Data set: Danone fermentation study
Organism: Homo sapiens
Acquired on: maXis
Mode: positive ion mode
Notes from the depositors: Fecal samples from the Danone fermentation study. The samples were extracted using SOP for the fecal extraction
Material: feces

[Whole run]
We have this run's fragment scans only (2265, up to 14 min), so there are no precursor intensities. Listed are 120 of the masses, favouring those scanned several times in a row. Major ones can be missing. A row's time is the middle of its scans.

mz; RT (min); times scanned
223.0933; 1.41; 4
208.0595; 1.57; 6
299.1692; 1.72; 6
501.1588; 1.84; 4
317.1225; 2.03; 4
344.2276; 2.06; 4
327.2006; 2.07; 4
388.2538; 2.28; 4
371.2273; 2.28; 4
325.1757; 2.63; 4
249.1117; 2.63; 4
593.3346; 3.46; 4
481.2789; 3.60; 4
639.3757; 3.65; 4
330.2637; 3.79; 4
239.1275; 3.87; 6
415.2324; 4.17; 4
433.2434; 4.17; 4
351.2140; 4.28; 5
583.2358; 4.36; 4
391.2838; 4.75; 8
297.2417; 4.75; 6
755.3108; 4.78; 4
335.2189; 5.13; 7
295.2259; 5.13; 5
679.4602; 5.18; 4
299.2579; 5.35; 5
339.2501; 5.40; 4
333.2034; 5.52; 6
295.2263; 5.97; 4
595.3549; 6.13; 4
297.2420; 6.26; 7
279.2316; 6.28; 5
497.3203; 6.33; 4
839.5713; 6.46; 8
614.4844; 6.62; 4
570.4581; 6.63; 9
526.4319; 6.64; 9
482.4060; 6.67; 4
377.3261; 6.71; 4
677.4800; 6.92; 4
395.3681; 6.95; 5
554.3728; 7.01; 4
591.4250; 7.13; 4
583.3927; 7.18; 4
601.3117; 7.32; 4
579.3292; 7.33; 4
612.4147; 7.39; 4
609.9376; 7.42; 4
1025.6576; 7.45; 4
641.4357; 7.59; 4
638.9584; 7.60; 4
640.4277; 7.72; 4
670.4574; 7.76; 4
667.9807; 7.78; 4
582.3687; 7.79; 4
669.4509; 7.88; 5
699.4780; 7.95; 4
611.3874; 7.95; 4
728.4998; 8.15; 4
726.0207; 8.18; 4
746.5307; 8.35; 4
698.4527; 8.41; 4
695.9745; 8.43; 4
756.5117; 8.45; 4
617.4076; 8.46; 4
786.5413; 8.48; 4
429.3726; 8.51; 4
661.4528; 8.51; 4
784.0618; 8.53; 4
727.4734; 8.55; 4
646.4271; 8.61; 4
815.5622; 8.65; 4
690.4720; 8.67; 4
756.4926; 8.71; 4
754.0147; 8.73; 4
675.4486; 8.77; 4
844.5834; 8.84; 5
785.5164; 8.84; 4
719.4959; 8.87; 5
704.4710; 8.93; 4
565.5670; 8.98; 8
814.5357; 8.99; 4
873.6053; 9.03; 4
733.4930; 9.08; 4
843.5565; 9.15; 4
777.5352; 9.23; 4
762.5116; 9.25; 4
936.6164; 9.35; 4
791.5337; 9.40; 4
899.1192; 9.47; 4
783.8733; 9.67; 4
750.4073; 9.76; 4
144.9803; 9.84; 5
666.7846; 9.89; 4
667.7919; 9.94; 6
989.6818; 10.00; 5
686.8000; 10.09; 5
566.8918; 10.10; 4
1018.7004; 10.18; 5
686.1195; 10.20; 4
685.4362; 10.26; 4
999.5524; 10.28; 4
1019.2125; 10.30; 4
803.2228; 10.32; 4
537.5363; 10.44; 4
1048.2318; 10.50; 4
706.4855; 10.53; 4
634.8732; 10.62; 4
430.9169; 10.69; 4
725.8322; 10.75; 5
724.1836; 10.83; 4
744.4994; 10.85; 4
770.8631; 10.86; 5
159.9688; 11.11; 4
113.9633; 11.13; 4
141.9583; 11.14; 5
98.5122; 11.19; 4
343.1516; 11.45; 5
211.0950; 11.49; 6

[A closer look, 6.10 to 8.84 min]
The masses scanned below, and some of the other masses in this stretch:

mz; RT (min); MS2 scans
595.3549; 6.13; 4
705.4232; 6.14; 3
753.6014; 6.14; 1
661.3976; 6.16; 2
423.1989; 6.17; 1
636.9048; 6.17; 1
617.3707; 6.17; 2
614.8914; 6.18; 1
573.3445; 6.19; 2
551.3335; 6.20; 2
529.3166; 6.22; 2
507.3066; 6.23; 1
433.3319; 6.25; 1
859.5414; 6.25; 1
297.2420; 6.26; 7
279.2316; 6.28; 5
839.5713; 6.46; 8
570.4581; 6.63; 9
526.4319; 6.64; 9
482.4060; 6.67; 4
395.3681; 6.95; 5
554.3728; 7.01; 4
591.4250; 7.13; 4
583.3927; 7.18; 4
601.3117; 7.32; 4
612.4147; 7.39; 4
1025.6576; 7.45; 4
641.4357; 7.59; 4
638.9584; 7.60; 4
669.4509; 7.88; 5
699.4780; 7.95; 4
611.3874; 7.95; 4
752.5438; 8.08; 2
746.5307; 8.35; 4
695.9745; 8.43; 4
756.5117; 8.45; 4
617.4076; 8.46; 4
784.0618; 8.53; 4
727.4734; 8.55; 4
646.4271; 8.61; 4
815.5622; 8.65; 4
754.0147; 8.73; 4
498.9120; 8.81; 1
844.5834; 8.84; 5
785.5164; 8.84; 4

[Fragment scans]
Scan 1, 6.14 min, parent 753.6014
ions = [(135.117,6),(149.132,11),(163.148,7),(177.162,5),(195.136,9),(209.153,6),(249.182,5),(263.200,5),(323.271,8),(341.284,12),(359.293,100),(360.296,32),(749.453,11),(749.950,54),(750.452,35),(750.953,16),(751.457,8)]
Ion formula C48H81O6+; adduct and structure open. Much of the strong signal is not assigned to this ion.

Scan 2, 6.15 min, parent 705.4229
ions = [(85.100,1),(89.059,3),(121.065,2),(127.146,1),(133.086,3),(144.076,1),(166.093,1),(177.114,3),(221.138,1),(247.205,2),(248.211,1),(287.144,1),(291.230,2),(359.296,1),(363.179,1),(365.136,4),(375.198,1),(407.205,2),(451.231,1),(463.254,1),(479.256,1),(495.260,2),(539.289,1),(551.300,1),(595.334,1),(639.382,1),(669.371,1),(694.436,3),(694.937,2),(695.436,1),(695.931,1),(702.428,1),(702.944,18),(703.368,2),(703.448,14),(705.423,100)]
Small ions: 133.086 C6H13O3+, 121.065 C8H9O+, 89.059 C4H9O2+. No formula scored well. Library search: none.

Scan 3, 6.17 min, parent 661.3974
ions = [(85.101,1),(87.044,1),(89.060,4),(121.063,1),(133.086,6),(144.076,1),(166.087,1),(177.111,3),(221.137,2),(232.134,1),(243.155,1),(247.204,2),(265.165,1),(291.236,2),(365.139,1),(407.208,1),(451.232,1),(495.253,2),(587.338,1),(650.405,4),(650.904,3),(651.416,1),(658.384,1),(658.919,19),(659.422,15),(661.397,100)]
Tentative composition C30H61O15+.

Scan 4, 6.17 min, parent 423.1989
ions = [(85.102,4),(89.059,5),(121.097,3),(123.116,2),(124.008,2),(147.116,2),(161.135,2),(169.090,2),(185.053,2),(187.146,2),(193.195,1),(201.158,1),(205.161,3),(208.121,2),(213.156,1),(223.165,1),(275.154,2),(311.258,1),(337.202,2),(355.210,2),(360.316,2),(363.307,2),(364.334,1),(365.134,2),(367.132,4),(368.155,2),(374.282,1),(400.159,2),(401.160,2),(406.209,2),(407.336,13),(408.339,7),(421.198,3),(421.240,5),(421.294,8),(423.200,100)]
Tentative composition C20H32NaO8+. This scan alone may not settle the call.

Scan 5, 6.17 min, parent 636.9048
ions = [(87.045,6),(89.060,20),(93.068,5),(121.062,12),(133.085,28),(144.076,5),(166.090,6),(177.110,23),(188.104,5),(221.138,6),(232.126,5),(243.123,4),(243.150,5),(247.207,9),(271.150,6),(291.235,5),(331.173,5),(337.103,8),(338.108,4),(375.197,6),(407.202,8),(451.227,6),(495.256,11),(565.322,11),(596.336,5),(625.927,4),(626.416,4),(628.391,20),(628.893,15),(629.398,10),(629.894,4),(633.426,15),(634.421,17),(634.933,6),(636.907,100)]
Small ions: 144.076 C5H10N3O2+, 89.060 C4H9O2+, 87.045 C4H7O2+. No formula scored well. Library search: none.

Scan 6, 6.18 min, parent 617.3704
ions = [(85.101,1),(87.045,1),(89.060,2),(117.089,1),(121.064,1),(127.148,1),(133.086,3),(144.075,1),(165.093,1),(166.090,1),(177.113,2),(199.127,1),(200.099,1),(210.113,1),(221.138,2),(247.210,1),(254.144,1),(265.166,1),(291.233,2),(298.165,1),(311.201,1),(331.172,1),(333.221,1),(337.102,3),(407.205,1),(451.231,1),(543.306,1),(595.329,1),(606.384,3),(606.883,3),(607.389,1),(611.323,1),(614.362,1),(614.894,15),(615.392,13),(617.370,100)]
Small ions: 133.086 C6H13O3+, 89.060 C4H9O2+, 85.101 C6H13+. No formula scored well. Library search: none.

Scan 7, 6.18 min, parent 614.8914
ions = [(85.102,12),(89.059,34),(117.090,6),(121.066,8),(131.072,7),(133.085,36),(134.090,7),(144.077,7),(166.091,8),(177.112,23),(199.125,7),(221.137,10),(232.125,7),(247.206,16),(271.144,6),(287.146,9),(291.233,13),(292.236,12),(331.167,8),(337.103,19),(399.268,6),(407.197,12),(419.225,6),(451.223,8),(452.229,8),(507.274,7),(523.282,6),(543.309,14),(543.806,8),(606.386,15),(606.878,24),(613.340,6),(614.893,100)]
Small ions: 89.059 C4H9O2+, 85.102 C6H13+. No formula scored well. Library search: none.

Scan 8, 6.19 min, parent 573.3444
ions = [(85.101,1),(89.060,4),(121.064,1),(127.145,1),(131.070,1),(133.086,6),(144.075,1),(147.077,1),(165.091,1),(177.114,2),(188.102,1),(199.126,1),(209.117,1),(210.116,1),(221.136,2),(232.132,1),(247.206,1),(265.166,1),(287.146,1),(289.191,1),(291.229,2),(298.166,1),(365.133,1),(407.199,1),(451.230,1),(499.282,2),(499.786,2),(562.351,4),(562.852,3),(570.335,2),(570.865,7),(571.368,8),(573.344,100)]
Small ions: 165.091 C10H13O2+, 131.070 C6H11O3+, 89.060 C4H9O2+, 85.101 C6H13+. No formula scored well. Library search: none.

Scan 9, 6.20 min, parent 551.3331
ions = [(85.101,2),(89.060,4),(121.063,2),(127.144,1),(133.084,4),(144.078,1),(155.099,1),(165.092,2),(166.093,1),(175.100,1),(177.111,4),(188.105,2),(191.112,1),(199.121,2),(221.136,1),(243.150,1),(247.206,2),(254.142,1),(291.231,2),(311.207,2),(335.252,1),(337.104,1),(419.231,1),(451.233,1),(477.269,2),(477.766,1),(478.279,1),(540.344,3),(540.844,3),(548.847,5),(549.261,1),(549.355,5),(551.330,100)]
Small ions: 165.092 C10H13O2+, 89.060 C4H9O2+, 85.101 C6H13+. No formula scored well. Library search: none.

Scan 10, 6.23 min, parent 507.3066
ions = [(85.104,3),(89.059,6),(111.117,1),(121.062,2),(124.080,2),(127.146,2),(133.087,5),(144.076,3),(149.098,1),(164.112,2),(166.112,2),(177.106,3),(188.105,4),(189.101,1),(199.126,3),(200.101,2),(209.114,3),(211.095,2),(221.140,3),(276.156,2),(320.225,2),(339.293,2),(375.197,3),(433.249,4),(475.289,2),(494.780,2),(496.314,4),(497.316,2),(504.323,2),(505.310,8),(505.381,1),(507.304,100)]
Small ions: 144.076 C5H10N3O2+, 111.117 C8H15+, 89.059 C4H9O2+. No formula scored well. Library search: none.

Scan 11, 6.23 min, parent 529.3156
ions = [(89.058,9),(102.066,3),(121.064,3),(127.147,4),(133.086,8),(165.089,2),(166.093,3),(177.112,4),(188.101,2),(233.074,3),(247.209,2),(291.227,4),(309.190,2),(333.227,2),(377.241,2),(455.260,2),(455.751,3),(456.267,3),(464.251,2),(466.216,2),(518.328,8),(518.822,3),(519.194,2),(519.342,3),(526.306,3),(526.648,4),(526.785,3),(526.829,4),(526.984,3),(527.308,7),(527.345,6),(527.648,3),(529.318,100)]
Tentative composition C31H45O7+. This scan alone may not settle the call.

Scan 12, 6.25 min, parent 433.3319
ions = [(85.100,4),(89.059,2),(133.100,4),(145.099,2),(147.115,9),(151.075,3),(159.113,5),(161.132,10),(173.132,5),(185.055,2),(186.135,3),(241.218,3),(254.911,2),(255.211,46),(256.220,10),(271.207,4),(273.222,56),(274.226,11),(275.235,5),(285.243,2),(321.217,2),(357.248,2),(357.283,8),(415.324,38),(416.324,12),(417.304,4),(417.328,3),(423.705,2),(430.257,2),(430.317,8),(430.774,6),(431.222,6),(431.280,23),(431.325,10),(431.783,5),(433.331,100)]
Ion formula C27H45O4+; adduct and structure open. This scan alone may not settle the call.

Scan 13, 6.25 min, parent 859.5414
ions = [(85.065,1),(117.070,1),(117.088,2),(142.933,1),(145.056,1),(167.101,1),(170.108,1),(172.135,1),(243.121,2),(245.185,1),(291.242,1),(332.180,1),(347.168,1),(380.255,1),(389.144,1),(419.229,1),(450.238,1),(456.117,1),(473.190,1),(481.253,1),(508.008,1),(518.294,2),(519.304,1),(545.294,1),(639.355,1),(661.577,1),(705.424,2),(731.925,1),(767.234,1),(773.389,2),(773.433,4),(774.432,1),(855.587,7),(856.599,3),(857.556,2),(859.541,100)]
Tentative composition C43H80NaO15+. This scan alone may not settle the call.

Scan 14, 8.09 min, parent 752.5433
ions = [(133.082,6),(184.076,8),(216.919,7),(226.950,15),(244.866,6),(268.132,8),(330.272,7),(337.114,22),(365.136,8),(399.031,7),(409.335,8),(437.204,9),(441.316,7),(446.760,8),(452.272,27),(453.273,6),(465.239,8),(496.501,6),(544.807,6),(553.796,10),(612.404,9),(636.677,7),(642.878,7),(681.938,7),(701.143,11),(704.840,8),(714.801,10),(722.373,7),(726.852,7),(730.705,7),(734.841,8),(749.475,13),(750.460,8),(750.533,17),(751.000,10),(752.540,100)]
Tentative composition C44H75NNaO7+. Another ion of the same compound would help confirm this.

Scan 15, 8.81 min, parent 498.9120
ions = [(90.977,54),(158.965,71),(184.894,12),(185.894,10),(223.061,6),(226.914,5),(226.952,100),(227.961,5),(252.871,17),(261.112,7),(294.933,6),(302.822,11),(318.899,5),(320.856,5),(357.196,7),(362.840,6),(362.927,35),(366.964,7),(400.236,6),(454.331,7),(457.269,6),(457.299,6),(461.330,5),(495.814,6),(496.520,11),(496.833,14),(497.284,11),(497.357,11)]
Reads as inorganic or metal-containing ion. (p = 0.80)

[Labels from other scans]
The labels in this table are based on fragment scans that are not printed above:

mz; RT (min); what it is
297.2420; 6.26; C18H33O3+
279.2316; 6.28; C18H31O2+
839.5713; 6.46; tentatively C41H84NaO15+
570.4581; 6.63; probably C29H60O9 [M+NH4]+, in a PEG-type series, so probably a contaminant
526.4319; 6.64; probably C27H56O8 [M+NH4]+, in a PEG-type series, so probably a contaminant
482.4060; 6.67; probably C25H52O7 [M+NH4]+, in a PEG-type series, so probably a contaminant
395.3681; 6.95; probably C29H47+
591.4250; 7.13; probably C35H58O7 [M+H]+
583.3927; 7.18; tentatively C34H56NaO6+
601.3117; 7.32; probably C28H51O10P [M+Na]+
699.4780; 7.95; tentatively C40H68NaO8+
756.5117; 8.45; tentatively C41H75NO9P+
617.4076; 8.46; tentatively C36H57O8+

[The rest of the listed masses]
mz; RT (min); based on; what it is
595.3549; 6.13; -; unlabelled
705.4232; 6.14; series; probably a PEG-type polymer or detergent, one of a series 44.026 Da apart in neutral mass
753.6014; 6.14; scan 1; probably C48H81O6+ (the spectrum may be mixed)
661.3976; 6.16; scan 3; tentatively C30H61O15+, in a PEG-type series, so probably a contaminant
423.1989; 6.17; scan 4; tentatively C20H32NaO8+
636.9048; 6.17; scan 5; unlabelled
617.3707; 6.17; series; probably a PEG-type polymer or detergent, one of a series 44.026 Da apart in neutral mass
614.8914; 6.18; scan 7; unlabelled
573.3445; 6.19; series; probably a PEG-type polymer or detergent, one of a series 44.026 Da apart in neutral mass
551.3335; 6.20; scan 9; unlabelled
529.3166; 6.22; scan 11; tentatively C31H45O7+, in a PEG-type series, so probably a contaminant
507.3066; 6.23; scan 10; unlabelled
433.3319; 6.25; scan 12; probably C27H45O4+
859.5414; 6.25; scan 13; tentatively C43H80NaO15+
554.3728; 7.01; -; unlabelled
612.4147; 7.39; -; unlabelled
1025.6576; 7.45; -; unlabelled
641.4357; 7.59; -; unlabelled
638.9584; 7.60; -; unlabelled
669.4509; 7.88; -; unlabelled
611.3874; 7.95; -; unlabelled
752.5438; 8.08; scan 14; tentatively C44H75NNaO7+
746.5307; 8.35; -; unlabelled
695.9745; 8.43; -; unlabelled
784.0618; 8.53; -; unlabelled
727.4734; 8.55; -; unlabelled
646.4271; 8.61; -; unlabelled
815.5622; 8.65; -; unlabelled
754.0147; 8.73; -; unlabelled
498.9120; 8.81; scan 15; probably an inorganic or metal-containing ion
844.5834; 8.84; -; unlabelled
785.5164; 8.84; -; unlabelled